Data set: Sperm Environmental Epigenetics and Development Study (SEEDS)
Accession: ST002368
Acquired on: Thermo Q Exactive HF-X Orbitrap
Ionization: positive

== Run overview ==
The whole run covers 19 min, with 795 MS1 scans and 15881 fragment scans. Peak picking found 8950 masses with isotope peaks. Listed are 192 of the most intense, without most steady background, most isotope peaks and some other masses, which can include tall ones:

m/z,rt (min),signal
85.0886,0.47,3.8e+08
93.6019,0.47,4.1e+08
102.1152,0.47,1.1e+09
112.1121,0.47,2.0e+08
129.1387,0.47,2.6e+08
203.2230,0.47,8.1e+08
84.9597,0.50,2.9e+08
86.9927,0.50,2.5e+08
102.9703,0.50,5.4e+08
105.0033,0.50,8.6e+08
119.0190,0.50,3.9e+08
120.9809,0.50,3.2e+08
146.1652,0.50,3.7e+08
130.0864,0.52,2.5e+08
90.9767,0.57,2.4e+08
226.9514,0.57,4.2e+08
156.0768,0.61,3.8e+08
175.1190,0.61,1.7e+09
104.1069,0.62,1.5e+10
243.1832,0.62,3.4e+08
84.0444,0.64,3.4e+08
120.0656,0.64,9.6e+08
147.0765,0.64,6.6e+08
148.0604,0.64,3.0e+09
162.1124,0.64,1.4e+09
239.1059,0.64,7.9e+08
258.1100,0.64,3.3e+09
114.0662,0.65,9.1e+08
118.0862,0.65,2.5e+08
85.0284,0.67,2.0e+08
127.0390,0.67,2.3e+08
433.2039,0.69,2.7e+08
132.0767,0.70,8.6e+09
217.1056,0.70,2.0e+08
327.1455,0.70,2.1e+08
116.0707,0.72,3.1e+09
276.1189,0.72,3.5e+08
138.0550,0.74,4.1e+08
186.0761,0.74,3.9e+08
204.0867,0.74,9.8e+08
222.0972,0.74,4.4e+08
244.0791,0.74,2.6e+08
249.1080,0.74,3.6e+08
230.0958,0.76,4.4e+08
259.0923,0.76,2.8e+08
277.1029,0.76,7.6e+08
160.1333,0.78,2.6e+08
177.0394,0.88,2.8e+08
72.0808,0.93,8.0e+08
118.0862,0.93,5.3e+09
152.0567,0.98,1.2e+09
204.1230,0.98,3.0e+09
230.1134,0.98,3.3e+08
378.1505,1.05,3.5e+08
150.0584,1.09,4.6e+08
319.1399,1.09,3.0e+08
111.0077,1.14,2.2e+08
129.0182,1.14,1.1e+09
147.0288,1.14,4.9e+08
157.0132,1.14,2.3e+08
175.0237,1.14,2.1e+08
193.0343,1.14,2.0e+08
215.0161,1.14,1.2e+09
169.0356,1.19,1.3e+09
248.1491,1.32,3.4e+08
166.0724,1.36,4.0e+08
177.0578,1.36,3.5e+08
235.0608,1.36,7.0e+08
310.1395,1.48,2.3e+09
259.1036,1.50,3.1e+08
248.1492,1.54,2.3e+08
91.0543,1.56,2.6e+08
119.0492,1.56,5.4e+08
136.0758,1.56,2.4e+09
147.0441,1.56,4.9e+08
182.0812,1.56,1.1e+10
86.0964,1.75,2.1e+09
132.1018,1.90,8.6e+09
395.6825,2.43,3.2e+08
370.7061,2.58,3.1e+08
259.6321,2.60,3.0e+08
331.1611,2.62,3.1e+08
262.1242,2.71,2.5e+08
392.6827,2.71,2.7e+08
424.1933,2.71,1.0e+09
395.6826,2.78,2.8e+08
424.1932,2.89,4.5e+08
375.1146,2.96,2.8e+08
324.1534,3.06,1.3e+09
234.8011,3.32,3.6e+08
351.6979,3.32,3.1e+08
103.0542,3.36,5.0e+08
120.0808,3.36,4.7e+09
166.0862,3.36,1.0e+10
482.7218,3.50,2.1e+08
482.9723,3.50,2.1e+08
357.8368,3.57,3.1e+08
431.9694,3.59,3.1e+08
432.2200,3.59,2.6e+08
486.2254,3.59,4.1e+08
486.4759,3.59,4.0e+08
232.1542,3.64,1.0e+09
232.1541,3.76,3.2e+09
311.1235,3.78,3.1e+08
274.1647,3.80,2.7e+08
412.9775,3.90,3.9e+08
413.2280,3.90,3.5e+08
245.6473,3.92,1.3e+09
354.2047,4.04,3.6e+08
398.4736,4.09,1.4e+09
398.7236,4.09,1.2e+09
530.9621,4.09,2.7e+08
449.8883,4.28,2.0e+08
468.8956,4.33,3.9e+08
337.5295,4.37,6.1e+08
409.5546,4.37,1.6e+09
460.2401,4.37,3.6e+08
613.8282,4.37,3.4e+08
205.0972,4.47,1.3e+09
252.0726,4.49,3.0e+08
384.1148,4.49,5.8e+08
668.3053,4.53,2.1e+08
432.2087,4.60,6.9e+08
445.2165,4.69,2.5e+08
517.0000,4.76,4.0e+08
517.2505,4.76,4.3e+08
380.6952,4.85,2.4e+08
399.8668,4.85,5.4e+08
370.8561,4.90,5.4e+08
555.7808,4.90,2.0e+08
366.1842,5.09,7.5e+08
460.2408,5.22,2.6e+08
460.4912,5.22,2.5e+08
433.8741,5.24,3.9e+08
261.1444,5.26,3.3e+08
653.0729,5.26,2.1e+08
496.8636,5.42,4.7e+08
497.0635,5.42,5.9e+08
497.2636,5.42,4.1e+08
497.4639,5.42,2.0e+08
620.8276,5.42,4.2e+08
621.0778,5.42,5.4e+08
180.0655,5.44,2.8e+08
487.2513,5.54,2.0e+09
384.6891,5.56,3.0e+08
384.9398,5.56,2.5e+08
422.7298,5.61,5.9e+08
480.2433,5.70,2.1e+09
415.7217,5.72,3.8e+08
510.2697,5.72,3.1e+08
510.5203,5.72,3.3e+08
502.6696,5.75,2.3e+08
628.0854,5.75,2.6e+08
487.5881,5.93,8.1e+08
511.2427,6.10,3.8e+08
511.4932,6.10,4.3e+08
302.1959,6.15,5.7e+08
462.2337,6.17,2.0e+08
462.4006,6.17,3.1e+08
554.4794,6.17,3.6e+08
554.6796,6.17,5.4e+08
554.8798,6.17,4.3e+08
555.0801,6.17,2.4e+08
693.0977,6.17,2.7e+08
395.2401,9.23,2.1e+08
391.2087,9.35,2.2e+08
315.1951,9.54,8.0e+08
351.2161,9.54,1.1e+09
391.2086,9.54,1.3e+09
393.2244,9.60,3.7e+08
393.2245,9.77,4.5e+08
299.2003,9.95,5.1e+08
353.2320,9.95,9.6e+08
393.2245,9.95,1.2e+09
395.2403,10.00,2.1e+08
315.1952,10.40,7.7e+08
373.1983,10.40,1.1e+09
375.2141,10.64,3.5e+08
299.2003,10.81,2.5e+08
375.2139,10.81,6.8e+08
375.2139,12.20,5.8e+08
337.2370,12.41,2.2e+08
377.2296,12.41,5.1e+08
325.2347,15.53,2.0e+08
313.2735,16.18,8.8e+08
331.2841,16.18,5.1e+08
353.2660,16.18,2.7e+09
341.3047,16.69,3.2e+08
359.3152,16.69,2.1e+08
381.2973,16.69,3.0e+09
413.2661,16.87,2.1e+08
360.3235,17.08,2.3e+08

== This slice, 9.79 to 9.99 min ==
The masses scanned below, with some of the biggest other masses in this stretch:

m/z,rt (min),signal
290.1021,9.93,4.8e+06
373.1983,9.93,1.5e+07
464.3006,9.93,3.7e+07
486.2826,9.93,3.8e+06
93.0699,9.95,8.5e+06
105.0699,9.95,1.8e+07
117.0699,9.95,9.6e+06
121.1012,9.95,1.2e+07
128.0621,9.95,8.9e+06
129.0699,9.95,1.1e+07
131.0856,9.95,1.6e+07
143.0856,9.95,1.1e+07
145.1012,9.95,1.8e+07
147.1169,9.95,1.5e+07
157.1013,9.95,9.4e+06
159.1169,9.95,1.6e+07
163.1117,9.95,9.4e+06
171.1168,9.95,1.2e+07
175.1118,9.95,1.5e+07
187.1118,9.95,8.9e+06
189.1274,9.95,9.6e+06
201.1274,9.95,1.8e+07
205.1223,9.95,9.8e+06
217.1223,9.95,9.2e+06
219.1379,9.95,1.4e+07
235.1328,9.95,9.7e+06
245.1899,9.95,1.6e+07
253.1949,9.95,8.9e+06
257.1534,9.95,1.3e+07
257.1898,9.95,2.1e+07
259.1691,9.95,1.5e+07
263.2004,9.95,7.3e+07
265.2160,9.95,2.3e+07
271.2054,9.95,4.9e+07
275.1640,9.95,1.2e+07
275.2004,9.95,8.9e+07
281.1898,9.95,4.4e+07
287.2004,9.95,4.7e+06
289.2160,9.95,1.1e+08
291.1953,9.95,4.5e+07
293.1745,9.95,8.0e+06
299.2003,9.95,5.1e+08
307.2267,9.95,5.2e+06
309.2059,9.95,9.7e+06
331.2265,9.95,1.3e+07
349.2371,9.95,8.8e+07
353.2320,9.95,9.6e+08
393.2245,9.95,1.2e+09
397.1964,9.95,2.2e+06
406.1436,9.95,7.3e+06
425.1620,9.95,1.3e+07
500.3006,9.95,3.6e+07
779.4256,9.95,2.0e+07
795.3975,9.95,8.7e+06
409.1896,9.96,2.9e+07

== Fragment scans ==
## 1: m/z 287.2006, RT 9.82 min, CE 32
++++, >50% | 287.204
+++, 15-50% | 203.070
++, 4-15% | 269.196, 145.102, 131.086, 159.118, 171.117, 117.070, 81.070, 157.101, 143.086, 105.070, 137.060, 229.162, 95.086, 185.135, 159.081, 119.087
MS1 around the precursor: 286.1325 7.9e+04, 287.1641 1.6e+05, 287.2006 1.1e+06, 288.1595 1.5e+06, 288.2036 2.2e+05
By mass alone: 171.117 C13H15+, 157.101 C12H13+, 145.102 C11H13+, 137.060 C8H9O2+, 131.086 C10H11+, 117.070 C9H9+, 105.070 C8H9+, 95.086 C7H11+, 81.070 C6H9+. No formula scored well. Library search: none.

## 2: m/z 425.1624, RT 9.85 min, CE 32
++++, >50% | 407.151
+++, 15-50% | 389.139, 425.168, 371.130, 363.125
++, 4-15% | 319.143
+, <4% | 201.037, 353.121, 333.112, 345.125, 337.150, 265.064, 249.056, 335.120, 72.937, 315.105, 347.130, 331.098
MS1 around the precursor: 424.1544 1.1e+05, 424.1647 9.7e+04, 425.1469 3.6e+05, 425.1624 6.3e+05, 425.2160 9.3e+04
Losses from the precursor: H2O to 407.151, 3 H2O to 371.130. No formula scored well. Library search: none.

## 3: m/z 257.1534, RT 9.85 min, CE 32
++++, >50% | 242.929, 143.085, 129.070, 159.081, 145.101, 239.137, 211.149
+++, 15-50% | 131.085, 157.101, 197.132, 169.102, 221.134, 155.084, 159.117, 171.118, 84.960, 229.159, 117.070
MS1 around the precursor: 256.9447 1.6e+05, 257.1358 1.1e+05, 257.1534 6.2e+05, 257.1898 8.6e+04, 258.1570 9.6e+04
Losses from the precursor: CO to 229.159, CH2O2 to 211.149, C2H4O2 to 197.132. By mass alone: 159.117 C12H15+, 157.101 C12H13+, 145.101 C11H13+, 143.085 C11H11+, 131.085 C10H11+, 129.070 C10H9+, 117.070 C9H9+. No formula scored well. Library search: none.

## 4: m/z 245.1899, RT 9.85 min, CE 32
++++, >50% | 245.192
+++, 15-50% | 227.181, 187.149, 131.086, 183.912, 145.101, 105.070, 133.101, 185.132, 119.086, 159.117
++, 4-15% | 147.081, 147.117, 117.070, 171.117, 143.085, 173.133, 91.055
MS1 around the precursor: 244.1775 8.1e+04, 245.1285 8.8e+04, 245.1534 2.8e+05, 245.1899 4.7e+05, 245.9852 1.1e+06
By mass alone: 173.133 C13H17+, 171.117 C13H15+, 159.117 C12H15+, 147.117 C11H15+, 145.101 C11H13+, 143.085 C11H11+, 133.101 C10H13+, 131.086 C10H11+, 119.086 C9H11+, 117.070 C9H9+, 105.070 C8H9+, 91.055 C7H7+. Often a marker: 91.055 (benzyl or tropylium); isomers are possible. No formula scored well. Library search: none. The spectrum may be mixed.

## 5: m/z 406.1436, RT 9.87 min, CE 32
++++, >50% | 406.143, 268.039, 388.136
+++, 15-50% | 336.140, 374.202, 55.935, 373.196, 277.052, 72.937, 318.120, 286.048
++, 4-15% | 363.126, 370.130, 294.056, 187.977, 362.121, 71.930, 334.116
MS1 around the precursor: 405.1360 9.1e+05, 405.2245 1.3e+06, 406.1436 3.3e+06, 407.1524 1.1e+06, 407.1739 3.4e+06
Probably not a sample metabolite as such: iron adduct ion, FeC17H33NO4Cl+.

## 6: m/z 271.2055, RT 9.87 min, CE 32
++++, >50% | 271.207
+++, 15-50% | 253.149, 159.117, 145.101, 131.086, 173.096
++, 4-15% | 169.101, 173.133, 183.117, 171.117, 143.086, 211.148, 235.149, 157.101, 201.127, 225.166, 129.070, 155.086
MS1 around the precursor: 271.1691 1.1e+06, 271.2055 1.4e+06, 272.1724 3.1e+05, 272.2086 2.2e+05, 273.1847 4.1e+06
Composition C19H27O+; not identified further.
Peak assignments:
  271.207: C19H27O+ precursor
  211.148: C16H19+
  201.127: C14H17O+
  183.117: C14H15+
  173.133: C13H17+
  173.096: C12H13O+
  171.117: C13H15+
  169.101: C13H13+
  159.117: C12H15+
  157.101: C12H13+
  155.086: C12H11+
  145.101: C11H13+
  143.086: C11H11+
  131.086: C10H11+
  129.070: C10H9+

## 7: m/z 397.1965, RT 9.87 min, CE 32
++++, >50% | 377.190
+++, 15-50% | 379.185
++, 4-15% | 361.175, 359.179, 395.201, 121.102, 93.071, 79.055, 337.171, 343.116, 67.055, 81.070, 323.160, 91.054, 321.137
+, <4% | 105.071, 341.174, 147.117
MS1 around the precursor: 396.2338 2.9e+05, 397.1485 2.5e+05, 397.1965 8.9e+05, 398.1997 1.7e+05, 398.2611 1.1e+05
Losses from the precursor: HF to 377.190, 2 H2O to 361.175. By mass alone: 121.102 C9H13+, 79.055 C6H7+. No formula scored well. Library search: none.

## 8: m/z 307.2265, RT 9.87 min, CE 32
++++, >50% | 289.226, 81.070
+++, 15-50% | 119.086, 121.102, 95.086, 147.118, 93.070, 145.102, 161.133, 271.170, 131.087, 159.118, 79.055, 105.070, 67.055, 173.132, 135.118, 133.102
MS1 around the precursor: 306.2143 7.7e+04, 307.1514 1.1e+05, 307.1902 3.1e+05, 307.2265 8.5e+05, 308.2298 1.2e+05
By mass alone: 173.132 C13H17+, 121.102 C9H13+, 119.086 C9H11+, 105.070 C8H9+, 95.086 C7H11+, 93.070 C7H9+, 81.070 C6H9+, 79.055 C6H7+, 67.055 C5H7+. No formula scored well. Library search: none.

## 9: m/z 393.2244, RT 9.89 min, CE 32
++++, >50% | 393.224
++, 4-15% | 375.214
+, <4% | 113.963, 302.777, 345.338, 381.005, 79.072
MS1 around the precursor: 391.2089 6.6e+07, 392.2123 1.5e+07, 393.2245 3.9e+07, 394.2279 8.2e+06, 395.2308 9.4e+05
Best ion formula, uncertain: C20H34NaO6+.
Peak assignments:
  393.224: C20H34NaO6+ precursor
  375.214: C20H32NaO5+
Structure candidates for C20H34O6 [M+Na]+, most likely first:
  Kalmanol, CC1(O)CC2(O)CC(O)C3(O)C(CC(O)C3(C)C)C(C)(O)C3CCC1C32: 12%
  grayanotoxin III, CC1(O)CC23CC(O)C4(O)C(CC(O)C4(C)C)C(C)(O)C2CCC1C3O: 4%
  6-keto-PGF1a, CCCCCC(O)C=CC1C(O)CC(O)C1CC(=O)CCCCC(=O)O: 4%
  not listed: 80%

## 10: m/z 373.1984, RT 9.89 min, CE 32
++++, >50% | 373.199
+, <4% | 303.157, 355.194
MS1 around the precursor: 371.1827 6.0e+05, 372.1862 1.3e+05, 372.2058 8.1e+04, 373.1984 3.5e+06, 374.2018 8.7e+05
C20H30NaO5+; most likely C20H30O5 as [M+Na]+. No structure assigned. Class: Prenol lipids.
Peak assignments:
  373.199: C20H30NaO5+ precursor
  303.157: C16H24NaO4+
Structure candidates for C20H30O5 [M+Na]+, most likely first:
  C=CC1(C)CC(=O)C2(O)C(C)(O1)C(O)C=C1C(C)(C)CCC(O)C12C: 18%
  CC(C)=CCC(O)C1(O)C(O)=C(C(=O)C(C)C)C(=O)C1CC=C(C)C: 11%
  C=CC1(C)CC(=O)C2(O)C(C)(CC(=O)C3C(C)(C)CCC(O)C32C)O1 (in silico): 3%
  not listed: 68%

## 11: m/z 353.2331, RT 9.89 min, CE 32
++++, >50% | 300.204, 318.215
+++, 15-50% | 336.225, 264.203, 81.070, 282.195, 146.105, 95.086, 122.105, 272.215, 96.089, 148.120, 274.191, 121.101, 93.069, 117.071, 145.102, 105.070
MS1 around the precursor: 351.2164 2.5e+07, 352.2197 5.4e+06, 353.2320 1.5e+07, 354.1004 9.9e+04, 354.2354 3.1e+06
By mass alone: 145.102 C11H13+, 121.101 C9H13+, 105.070 C8H9+, 95.086 C7H11+, 93.069 C7H9+, 81.070 C6H9+. No formula scored well. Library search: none.

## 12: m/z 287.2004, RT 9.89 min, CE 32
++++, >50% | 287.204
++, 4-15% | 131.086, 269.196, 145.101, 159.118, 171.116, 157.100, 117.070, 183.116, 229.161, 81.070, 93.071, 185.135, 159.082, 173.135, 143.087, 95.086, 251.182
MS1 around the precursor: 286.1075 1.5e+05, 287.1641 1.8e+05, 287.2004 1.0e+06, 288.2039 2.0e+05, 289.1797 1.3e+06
By mass alone: 145.101 C11H13+, 131.086 C10H11+, 117.070 C9H9+, 95.086 C7H11+, 93.071 C7H9+, 81.070 C6H9+. No formula scored well. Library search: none.

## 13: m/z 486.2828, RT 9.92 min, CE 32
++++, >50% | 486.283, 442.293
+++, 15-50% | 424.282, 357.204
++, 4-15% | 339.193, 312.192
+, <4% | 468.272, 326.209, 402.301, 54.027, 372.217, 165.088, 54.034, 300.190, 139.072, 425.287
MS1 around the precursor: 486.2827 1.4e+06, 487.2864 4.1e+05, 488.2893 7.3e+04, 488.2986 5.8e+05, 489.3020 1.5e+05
C26H41NNaO6+; most likely C26H41NO6 as [M+Na]+. No structure assigned.
Peak assignments:
  486.283: C26H41NNaO6+ precursor
  468.272: C26H39NNaO5+
  442.293: C25H41NNaO4+
  424.282: C25H39NNaO3+
  402.301: C25H40NO3+
  372.217: C22H30NO4+
  357.204: C20H30NaO4+
  339.193: C20H28NaO3+
  326.209: C19H29NNaO2+

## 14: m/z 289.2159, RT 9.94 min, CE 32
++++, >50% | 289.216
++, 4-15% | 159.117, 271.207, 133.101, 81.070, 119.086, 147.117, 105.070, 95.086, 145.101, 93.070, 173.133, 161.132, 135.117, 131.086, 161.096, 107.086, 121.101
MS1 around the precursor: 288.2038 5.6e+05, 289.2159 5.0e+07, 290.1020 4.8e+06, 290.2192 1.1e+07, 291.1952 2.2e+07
Composition C19H29O2+; not identified further.
Peak assignments:
  289.216: C19H29O2+ precursor
  271.207: C19H27O+
  173.133: C13H17+
  161.132: C12H17+
  161.096: C11H13O+
  159.117: C12H15+
  147.117: C11H15+
  145.101: C11H13+
  135.117: C10H15+
  133.101: C10H13+
  131.086: C10H11+
  121.101: C9H13+
  119.086: C9H11+
  107.086: C8H11+
  105.070: C8H9+
  95.086: C7H11+
  93.070: C7H9+
  81.070: C6H9+

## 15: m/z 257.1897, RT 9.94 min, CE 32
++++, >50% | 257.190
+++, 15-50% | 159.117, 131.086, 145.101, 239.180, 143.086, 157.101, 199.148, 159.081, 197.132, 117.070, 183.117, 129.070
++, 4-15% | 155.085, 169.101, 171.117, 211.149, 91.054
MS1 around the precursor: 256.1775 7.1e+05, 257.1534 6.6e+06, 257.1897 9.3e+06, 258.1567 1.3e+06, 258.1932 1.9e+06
Composition C18H25O+; not identified further.
Peak assignments:
  257.190: C18H25O+ precursor
  239.180: C18H23+
  211.149: C16H19+
  199.148: C15H19+
  197.132: C15H17+
  183.117: C14H15+
  171.117: C13H15+
  169.101: C13H13+
  159.117: C12H15+
  159.081: C11H11O+
  157.101: C12H13+
  155.085: C12H11+
  145.101: C11H13+
  143.086: C11H11+
  131.086: C10H11+
  129.070: C10H9+
  117.070: C9H9+
  91.054: C7H7+

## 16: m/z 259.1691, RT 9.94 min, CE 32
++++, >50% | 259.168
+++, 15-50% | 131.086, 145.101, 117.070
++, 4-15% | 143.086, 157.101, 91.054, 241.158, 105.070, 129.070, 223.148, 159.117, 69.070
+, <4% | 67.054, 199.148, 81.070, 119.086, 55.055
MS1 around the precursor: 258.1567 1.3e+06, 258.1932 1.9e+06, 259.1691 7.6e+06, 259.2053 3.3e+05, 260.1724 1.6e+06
Composition C17H23O2+; not identified further.
Peak assignments:
  259.168: C17H23O2+ precursor
  223.148: C17H19+
  199.148: C15H19+
  159.117: C12H15+
  157.101: C12H13+
  145.101: C11H13+
  143.086: C11H11+
  131.086: C10H11+
  129.070: C10H9+
  119.086: C9H11+
  117.070: C9H9+
  105.070: C8H9+
  91.054: C7H7+
  81.070: C6H9+
  69.070: C5H9+
  67.054: C5H7+
  55.055: C4H7+

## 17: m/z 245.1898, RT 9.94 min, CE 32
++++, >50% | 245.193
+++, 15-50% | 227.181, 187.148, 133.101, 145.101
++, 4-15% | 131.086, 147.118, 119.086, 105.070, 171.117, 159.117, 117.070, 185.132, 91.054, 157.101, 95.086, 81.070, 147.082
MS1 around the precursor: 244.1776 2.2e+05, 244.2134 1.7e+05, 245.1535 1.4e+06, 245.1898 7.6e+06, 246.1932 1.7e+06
By mass alone: 171.117 C13H15+, 159.117 C12H15+, 157.101 C12H13+, 145.101 C11H13+, 133.101 C10H13+, 131.086 C10H11+, 119.086 C9H11+, 117.070 C9H9+, 105.070 C8H9+, 95.086 C7H11+, 91.054 C7H7+, 81.070 C6H9+. Often a marker: 91.054 (benzyl or tropylium); isomers are possible. No formula scored well. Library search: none.

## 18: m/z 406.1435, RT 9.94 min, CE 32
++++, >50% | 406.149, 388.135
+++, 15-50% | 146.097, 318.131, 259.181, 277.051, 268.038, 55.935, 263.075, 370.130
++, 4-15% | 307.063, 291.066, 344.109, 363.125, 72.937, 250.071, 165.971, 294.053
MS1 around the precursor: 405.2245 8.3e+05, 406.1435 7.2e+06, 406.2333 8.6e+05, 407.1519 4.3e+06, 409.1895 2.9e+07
Probably not a sample metabolite as such: iron adduct ion, FeC17H33NO4Cl+. A better scan would help confirm this.

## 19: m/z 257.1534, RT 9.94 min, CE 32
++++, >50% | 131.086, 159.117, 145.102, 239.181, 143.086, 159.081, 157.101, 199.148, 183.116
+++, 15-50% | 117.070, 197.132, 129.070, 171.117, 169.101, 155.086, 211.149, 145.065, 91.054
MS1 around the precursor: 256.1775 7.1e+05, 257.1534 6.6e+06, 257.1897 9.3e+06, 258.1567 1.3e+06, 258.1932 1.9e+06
Composition C17H21O2+; not identified further.
Peak assignments:
  211.149: C16H19+
  199.148: C15H19+
  197.132: C15H17+
  183.116: C14H15+
  171.117: C13H15+
  169.101: C13H13+
  159.117: C12H15+
  159.081: C11H11O+
  157.101: C12H13+
  155.086: C12H11+
  145.102: C11H13+
  145.065: C10H9O+
  143.086: C11H11+
  131.086: C10H11+
  129.070: C10H9+
  117.070: C9H9+
  91.054: C7H7+

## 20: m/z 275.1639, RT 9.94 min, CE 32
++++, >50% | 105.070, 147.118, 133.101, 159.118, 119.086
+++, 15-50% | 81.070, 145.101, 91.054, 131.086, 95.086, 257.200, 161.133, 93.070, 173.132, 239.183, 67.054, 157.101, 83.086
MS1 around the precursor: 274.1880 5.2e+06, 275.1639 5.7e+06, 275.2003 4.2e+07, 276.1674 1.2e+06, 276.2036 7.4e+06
Composition C17H23O3+; not identified further.
Peak assignments:
  173.132: C13H17+
  161.133: C12H17+
  159.118: C12H15+
  157.101: C12H13+
  147.118: C11H15+
  145.101: C11H13+
  133.101: C10H13+
  131.086: C10H11+
  119.086: C9H11+
  105.070: C8H9+
  95.086: C7H11+
  93.070: C7H9+
  91.054: C7H7+
  83.086: C6H11+
  81.070: C6H9+
  67.054: C5H7+

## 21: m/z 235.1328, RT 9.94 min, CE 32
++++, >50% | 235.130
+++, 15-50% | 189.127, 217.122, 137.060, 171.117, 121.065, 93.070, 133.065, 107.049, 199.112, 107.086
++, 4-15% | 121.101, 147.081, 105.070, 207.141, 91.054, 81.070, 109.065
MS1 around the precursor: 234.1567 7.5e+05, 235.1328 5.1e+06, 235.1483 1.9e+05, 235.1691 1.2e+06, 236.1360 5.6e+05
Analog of parthenolide (C=C1C(=O)OC2C1CCC(C)=CCCC1(C)OC21); mass difference -14.0157, -CH2. That gives C14H18O3 ([M+H]+). The scaffold is a hypothesis.
Peak assignments:
  217.122: C14H17O2+
  199.112: C14H15O+
  189.127: C13H17O+
  171.117: C13H15+
  147.081: C10H11O+
  137.060: C8H9O2+
  133.065: C9H9O+
  121.101: C9H13+
  121.065: C8H9O+
  109.065: C7H9O+
  107.086: C8H11+
  107.049: C7H7O+
  105.070: C8H9+
  93.070: C7H9+
  91.054: C7H7+
  81.070: C6H9+

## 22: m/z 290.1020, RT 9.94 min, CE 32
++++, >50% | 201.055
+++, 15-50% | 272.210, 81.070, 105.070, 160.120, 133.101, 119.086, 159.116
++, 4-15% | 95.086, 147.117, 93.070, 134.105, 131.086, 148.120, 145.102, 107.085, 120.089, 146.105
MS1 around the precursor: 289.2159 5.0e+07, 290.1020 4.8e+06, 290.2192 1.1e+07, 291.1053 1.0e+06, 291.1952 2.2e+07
Tentative formulas, best first: C15H16NO5+ 0.62. Top candidate: [M+H]+ of C15H15NO5. If C15H16NO5+: assigned product ions: 201.055 C12H9O3+, 159.116 C12H15+, 145.102 C11H13+, 133.101 C10H13+, 131.086 C10H11+, 119.086 C9H11+, 107.085 C8H11+, 105.070 C8H9+, 95.086 C7H11+, 93.070 C7H9+, 81.070 C6H9+. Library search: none. The spectrum may be mixed.

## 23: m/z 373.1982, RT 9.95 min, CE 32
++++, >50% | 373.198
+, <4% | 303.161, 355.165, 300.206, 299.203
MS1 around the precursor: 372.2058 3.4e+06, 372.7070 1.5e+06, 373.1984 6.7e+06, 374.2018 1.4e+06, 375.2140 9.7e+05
Best ion formula, uncertain: C20H30NaO5+.

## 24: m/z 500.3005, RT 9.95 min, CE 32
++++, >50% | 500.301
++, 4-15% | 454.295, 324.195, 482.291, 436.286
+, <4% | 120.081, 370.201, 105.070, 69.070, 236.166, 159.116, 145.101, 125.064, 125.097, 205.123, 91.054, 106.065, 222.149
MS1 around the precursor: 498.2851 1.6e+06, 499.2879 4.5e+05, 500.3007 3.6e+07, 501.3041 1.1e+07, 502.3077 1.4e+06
Composition C29H42NO6+; not identified further.
Peak assignments:
  500.301: C29H42NO6+ precursor
  482.291: C29H40NO5+
  454.295: C28H40NO4+
  436.286: C28H38NO3+
  370.201: C22H28NO4+
  324.195: C21H26NO2+
  222.149: C13H20NO2+
  205.123: C13H17O2+
  159.116: C12H15+
  145.101: C11H13+
  125.097: C8H13O+
  120.081: C8H10N+
  106.065: C7H8N+
  105.070: C8H9+
  91.054: C7H7+
  69.070: C5H9+

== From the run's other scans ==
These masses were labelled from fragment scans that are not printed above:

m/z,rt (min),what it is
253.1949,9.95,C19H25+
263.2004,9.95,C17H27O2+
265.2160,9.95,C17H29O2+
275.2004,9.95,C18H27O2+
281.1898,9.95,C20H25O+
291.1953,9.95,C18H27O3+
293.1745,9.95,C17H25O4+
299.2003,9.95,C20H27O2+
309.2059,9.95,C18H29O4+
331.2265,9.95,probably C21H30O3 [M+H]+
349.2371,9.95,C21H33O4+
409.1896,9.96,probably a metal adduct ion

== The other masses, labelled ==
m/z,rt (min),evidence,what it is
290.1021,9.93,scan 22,unassigned
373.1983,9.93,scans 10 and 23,probably C20H30O5 [M+Na]+
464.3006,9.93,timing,probably [M+H]+ of the molecule that gives 486.2826 (C26H41NO6)
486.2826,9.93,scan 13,probably C26H41NO6 [M+Na]+
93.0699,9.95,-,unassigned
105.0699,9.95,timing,probably an in-source fragment of the molecule that gives 500.3006 (C29H42NO6+)
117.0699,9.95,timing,probably an in-source fragment of the molecule that gives 259.1691 (C17H23O2+)
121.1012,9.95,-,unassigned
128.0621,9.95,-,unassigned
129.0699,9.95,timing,probably an in-source fragment of the molecule that gives 259.1691 (C17H23O2+)
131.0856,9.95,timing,probably an in-source fragment of the molecule that gives 259.1691 (C17H23O2+)
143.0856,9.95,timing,probably an in-source fragment of the molecule that gives 259.1691 (C17H23O2+)
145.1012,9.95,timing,probably an in-source fragment of the molecule that gives 500.3006 (C29H42NO6+)
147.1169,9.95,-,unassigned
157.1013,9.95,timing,probably an in-source fragment of the molecule that gives 259.1691 (C17H23O2+)
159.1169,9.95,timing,probably an in-source fragment of the molecule that gives 259.1691 (C17H23O2+)
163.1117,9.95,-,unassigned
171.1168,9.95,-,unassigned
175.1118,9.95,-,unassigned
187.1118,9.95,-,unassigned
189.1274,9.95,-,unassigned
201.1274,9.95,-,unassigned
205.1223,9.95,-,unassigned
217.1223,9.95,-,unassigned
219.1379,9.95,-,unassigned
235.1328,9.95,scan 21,probably C14H18O3 [M+H]+
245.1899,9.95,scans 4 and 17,unassigned
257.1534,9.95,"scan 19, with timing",probably [M+H-2H2O]+ of the molecule that gives 293.1745 (C17H24O4)
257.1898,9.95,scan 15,C18H25O+
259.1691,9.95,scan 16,C17H23O2+
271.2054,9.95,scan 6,C19H27O+
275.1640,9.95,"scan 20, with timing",probably [M+H-H2O]+ of the molecule that gives 293.1745 (C17H24O4)
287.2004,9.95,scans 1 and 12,unassigned
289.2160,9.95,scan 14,C19H29O2+
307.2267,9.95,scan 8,unassigned
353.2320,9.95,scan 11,unassigned
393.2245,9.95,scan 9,tentatively C20H34NaO6+
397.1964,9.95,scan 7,unassigned
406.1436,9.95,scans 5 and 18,probably an iron adduct ion
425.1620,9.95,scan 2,unassigned
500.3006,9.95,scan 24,C29H42NO6+
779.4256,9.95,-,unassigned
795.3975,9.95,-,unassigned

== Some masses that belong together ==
- At 9.93 min, 2 masses probably come from one molecule, C26H41NO6: 486.2826 [M+Na]+ and 464.3006 [M+H]+.
- At 9.95 min, 3 masses probably come from one molecule, C17H24O4: 293.1745 [M+H]+, 275.1640 [M+H-H2O]+ and 257.1534 [M+H-2H2O]+.